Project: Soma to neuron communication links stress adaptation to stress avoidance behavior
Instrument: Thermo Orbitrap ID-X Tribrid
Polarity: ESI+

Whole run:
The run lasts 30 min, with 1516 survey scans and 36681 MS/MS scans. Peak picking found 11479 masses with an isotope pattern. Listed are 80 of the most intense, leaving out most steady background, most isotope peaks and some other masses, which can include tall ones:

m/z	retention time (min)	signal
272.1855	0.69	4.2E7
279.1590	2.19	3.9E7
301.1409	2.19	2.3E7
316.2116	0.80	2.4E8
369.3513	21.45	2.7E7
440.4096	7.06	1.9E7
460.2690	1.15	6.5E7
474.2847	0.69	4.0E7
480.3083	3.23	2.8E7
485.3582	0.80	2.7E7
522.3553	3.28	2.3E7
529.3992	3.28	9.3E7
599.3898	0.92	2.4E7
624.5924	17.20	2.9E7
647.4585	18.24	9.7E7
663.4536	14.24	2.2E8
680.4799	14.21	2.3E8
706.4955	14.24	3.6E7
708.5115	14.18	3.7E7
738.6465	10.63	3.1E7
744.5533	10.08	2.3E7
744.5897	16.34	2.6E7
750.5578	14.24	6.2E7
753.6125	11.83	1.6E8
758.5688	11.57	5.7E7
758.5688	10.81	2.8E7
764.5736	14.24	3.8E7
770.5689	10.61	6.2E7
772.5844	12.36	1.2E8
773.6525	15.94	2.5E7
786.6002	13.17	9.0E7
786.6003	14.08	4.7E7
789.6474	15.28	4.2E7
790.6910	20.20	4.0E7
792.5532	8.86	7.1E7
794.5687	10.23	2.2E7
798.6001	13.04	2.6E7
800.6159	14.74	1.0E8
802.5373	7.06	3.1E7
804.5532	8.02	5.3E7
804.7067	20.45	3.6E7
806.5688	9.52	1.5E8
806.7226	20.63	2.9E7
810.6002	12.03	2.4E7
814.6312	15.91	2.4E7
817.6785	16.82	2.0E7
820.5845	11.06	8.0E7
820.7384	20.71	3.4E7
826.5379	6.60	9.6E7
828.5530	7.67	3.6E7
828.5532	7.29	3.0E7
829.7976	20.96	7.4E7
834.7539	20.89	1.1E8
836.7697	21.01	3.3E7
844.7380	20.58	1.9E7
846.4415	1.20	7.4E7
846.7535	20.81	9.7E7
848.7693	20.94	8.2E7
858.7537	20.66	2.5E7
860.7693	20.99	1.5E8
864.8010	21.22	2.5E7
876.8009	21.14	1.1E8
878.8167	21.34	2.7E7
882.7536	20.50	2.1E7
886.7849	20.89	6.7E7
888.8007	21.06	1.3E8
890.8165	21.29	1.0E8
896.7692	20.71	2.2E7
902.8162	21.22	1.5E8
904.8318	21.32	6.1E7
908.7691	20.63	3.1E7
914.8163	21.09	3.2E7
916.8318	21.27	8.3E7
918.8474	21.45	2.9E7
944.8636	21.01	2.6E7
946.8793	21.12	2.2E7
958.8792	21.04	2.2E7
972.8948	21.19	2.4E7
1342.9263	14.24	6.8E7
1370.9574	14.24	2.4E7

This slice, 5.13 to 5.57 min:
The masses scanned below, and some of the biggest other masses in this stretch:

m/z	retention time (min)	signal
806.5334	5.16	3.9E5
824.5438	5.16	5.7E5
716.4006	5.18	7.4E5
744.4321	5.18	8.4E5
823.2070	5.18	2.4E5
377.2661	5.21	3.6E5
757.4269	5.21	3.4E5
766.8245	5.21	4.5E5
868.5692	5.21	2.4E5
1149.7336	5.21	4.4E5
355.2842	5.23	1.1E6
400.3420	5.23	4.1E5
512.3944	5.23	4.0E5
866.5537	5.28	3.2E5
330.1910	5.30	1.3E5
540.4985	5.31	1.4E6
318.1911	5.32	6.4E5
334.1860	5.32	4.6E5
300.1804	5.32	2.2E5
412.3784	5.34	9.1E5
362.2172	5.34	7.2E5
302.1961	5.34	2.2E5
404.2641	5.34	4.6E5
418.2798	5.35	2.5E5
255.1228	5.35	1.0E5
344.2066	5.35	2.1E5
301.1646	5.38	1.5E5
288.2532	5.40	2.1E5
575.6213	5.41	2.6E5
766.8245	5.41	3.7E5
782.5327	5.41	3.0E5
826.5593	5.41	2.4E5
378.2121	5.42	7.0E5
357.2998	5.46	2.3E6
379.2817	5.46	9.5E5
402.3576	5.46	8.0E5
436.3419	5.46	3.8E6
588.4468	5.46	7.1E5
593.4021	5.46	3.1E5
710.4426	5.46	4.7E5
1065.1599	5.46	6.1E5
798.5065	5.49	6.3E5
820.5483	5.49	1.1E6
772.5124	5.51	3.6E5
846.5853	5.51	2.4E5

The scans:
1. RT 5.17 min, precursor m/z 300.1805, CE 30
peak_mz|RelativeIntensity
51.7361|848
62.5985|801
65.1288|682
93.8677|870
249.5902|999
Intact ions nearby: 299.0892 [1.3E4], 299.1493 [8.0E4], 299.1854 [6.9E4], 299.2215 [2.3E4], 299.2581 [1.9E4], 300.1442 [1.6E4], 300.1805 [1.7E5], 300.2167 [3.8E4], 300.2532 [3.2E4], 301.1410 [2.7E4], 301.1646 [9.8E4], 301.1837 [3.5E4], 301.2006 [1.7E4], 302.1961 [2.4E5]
Best ion formula, uncertain: C15H26NO5+. This scan alone may not settle the call. Much of the strong signal is not assigned to this ion.

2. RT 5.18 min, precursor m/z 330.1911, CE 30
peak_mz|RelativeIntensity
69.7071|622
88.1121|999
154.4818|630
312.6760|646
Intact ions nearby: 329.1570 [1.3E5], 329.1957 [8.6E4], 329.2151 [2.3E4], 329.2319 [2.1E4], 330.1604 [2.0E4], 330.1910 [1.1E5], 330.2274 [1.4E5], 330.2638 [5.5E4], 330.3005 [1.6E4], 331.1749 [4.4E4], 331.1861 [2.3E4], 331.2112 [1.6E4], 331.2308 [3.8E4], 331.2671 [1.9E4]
Ion formula C16H28NO6+; adduct and structure open. This scan alone may not settle the call. Much of the strong signal is not assigned to this ion. The spectrum may be mixed.

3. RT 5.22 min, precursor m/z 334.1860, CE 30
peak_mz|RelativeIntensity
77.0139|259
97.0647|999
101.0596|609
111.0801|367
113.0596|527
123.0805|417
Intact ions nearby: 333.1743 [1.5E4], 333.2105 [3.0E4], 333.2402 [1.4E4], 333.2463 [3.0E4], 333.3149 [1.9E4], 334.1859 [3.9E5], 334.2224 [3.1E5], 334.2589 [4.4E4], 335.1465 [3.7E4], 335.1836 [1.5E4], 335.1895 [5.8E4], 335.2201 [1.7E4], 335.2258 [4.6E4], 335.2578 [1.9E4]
Ion formula C15H28NO7+; adduct and structure open. (p = 0.97).
Assigned peaks: m/z 97.0647 C6H9O+; m/z 101.0596 C5H9O2+; m/z 111.0801 C7H11O+; m/z 113.0596 C6H9O2+; m/z 123.0805 C8H11O+

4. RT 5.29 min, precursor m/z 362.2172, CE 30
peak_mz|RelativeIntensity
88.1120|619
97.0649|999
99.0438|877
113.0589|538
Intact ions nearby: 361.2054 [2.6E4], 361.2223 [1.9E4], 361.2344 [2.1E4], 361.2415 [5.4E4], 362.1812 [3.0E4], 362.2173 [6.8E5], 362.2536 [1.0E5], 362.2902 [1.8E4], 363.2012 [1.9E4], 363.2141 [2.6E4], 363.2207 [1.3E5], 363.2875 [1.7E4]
Ion formula C17H32NO7+; adduct and structure open. (p = 0.93).
Assigned peaks: m/z 97.0649 C6H9O+; m/z 99.0438 C5H7O2+; m/z 113.0589 C6H9O2+

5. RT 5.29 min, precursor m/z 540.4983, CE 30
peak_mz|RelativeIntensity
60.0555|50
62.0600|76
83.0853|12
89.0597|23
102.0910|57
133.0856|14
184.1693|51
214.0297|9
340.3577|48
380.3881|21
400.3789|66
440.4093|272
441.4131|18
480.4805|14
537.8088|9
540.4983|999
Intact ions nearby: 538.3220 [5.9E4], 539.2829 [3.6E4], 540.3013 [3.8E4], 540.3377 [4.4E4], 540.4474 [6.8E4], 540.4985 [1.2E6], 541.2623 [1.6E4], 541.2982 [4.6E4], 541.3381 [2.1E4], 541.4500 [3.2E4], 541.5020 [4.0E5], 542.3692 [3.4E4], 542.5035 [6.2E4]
Best ion formula, uncertain: C33H66NO4+. (p = 0.77).
Assigned peaks: m/z 62.0600 C2H8NO+; m/z 83.0853 C6H11+; m/z 102.0910 C5H12NO+; m/z 184.1693 C11H22NO+; m/z 340.3577 C22H46NO+; m/z 380.3881 C25H50NO+; m/z 400.3789 C24H50NO3+; m/z 440.4093 C27H54NO3+; m/z 540.4983 C33H66NO4+ (precursor)

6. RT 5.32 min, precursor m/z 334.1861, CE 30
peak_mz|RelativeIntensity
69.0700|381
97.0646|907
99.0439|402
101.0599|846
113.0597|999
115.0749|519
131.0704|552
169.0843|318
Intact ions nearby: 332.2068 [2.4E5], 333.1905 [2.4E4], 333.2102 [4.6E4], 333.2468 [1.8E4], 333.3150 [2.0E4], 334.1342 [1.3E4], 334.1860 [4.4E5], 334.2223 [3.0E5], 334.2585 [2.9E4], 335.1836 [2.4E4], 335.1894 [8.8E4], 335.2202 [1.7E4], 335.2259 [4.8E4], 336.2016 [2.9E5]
Ion formula C15H28NO7+; adduct and structure open. (p = 0.97).
Assigned peaks: m/z 69.0700 C5H9+; m/z 97.0646 C6H9O+; m/z 99.0439 C5H7O2+; m/z 101.0599 C5H9O2+; m/z 113.0597 C6H9O2+; m/z 115.0749 C6H11O2+; m/z 131.0704 C6H11O3+

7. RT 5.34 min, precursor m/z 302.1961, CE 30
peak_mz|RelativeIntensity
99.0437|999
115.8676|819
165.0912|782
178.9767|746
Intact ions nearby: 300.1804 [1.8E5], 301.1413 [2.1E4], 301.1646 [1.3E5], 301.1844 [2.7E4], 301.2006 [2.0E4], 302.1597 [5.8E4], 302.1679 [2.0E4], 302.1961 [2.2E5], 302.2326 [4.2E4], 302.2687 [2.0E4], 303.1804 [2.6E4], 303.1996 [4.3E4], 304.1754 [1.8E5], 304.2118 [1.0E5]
Ion formula C15H28NO5+; adduct and structure open. (p = 0.91).
Assigned peaks: m/z 99.0437 C5H7O2+; m/z 165.0912 C10H13O2+

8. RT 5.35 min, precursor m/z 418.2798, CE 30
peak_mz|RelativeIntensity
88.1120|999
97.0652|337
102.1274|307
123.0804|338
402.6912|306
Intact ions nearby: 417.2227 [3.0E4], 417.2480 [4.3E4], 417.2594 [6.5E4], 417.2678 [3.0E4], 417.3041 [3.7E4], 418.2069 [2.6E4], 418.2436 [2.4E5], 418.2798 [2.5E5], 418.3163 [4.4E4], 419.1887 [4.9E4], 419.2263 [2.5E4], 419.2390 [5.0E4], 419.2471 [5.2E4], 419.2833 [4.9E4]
Ion formula C21H40NO7+; adduct and structure open. (p = 0.90).
Assigned peaks: m/z 88.1120 C5H14N+; m/z 97.0652 C6H9O+; m/z 102.1274 C6H16N+; m/z 123.0804 C8H11O+

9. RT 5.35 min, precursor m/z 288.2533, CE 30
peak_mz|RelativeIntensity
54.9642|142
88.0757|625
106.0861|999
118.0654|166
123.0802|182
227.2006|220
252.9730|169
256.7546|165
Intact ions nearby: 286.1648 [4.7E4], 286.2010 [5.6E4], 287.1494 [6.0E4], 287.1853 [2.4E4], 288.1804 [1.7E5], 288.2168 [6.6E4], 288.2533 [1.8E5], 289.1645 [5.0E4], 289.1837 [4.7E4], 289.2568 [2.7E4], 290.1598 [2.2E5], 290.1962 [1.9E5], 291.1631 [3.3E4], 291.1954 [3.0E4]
[M+H]+ of C16H33NO3: Lauryl diethanolamide, CCCCCCCCCCCC(=O)N(CCO)CCO, or an isomer much like it. (p = 0.95).
Chance of each structure for C16H33NO3 [M+H]+: Lauryl diethanolamide, CCCCCCCCCCCC(=O)N(CCO)CCO, p=15%; none of these, p=85%
Assigned peaks: m/z 88.0757 C4H10NO+; m/z 106.0861 C4H12NO2+; m/z 123.0802 C8H11O+; m/z 227.2006 C14H27O2+ (loss of C2H7NO)

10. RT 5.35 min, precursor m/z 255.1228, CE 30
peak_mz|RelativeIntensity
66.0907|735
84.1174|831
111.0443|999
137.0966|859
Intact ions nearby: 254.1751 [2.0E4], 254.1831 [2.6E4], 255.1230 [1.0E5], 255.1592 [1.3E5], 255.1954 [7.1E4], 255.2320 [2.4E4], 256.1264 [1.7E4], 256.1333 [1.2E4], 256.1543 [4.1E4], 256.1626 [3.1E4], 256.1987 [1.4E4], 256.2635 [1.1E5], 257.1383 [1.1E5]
Ion formula C13H19O5+; adduct and structure open. This ion alone may not settle the call. (p = 0.94).
Assigned peaks: m/z 111.0443 C6H7O2+; m/z 137.0966 C9H13O+

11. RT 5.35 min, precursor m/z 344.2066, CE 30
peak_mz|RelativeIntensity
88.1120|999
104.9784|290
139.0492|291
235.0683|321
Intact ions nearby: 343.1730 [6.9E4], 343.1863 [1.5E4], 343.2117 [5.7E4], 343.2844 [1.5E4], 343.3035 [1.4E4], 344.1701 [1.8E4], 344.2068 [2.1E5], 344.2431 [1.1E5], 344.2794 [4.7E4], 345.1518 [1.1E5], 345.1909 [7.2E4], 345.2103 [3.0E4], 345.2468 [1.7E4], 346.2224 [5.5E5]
Ion formula C17H30NO6+; adduct and structure open. This ion alone may not settle the call. (p = 0.93).
Assigned peaks: m/z 88.1120 C5H14N+

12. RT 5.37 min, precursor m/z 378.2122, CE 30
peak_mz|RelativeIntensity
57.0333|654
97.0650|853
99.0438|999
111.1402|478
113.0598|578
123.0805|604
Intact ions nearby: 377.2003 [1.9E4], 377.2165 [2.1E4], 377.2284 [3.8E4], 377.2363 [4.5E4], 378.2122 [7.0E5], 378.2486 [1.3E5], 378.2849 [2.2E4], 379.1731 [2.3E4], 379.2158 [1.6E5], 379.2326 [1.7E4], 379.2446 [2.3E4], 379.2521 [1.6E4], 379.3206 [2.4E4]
C17H32NO8+; most likely C17H28O8 as [M+NH4]+. No structure assigned. (p = 0.90).
Chance of each structure for C17H28O8 [M+NH4]+: C(OCC(COCC1CO1)(COCC1CO1)COCC1CO1)C1CO1, p=29%; CCC(=O)OCC(COC(=O)CC)(COC(=O)CC)COC(=O)CC, p=5%; none of these, p=66%
Assigned peaks: m/z 57.0333 C3H5O+; m/z 97.0650 C6H9O+; m/z 99.0438 C5H7O2+; m/z 113.0598 C6H9O2+; m/z 123.0805 C8H11O+

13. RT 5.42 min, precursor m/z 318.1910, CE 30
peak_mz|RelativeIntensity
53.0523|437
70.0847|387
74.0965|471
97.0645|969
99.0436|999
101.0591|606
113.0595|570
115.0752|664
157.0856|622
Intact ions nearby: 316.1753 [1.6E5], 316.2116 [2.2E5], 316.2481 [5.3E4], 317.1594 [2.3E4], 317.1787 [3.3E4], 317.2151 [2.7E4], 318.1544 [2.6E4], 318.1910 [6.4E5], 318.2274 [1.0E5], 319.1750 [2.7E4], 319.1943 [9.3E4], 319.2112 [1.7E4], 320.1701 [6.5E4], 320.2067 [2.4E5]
Ion formula C15H28NO6+; adduct and structure open. (p = 0.99).
Assigned peaks: m/z 97.0645 C6H9O+; m/z 99.0436 C5H7O2+; m/z 101.0591 C5H9O2+; m/z 113.0595 C6H9O2+; m/z 115.0752 C6H11O2+; m/z 157.0856 C8H13O3+

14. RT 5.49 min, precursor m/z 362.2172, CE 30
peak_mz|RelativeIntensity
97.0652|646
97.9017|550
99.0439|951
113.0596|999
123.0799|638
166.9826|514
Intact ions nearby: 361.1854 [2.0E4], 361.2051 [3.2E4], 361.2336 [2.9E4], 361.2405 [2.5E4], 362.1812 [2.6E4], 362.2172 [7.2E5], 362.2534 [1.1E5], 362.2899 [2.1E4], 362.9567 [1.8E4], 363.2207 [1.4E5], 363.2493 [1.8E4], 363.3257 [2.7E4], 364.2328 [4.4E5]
Best ion formula, uncertain: C17H32NO7+. (p = 0.65).
Assigned peaks: m/z 97.0652 C6H9O+; m/z 99.0439 C5H7O2+; m/z 113.0596 C6H9O2+; m/z 123.0799 C8H11O+

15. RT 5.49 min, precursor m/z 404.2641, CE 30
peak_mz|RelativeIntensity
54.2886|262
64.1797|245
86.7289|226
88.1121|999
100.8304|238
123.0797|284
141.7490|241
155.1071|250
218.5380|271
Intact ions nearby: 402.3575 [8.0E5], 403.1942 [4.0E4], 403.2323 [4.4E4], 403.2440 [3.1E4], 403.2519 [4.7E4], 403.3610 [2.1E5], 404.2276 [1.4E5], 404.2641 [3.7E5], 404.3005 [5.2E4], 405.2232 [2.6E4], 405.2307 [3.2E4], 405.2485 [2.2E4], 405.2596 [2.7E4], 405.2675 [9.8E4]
Best ion formula, uncertain: C20H38NO7+. (p = 0.52).
Assigned peaks: m/z 88.1121 C5H14N+; m/z 123.0797 C8H11O+; m/z 155.1071 C9H15O2+

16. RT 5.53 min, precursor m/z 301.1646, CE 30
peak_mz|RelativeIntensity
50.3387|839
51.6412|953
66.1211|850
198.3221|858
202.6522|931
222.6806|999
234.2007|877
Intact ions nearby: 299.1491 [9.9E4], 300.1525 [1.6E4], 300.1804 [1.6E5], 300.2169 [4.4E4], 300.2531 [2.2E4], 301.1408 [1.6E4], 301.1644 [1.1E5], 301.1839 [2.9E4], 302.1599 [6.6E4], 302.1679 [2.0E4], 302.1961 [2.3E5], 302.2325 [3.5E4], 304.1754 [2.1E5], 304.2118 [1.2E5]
Ion formula C15H25O6+; adduct and structure open. This ion alone may not settle the call. Much of the strong signal is not assigned to this ion.

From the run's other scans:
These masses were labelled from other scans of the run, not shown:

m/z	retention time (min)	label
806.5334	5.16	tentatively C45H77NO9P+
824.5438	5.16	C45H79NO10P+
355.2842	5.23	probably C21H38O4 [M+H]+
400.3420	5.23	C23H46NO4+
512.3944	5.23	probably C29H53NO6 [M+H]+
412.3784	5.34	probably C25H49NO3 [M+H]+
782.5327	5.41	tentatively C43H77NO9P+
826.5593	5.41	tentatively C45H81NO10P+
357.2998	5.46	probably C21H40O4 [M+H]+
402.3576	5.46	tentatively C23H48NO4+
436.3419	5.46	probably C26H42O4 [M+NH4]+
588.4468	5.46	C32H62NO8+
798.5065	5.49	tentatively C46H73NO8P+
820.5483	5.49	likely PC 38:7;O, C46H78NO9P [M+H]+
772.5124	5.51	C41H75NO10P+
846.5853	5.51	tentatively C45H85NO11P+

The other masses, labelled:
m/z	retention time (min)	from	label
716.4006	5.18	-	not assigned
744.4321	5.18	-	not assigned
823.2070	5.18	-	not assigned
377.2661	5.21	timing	probably [M+Na]+ of the molecule that gives 355.2842 (C21H38O4)
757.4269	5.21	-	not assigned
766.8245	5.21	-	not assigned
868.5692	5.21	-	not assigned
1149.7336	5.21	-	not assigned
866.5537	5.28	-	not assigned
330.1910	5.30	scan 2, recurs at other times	probably C16H28NO6+ (the spectrum may be mixed) (perhaps background, or a peak's tail)
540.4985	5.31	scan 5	tentatively C33H66NO4+
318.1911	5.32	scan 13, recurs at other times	C15H28NO6+ (perhaps background, or a peak's tail)
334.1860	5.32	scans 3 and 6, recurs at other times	C15H28NO7+ (perhaps background, or a peak's tail)
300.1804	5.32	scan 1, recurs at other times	tentatively C15H26NO5+ (the spectrum may be mixed) (perhaps background, or a peak's tail)
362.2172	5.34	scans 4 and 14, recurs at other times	C17H32NO7+ (perhaps background, or a peak's tail)
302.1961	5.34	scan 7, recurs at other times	C15H28NO5+ (perhaps background, or a peak's tail)
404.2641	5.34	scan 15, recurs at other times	tentatively C20H38NO7+ (perhaps background, or a peak's tail)
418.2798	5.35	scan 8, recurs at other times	C21H40NO7+ (perhaps background, or a peak's tail)
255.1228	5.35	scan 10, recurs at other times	probably C13H19O5+ (perhaps background, or a peak's tail)
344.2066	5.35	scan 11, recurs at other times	probably C17H30NO6+ (perhaps background, or a peak's tail)
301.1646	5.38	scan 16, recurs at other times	probably C15H25O6+ (the spectrum may be mixed) (perhaps background, or a peak's tail)
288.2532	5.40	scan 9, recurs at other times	Lauryl diethanolamide or an isomer, C16H33NO3 [M+H]+, usually a lab contaminant (perhaps background, or a peak's tail)
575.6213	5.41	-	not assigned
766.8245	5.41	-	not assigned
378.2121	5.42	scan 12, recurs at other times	probably C17H28O8 [M+NH4]+ (perhaps background, or a peak's tail)
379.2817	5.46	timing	probably [M+Na]+ of the molecule that gives 357.2998 (C21H40O4)
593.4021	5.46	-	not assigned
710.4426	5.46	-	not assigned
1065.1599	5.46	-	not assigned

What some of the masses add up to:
- At 5.23 min, 2 masses probably come from one molecule, C21H38O4: 355.2842 [M+H]+ and 377.2661 [M+Na]+.
- At 5.46 min, 2 masses probably come from one molecule, C21H40O4: 357.2998 [M+H]+ and 379.2817 [M+Na]+.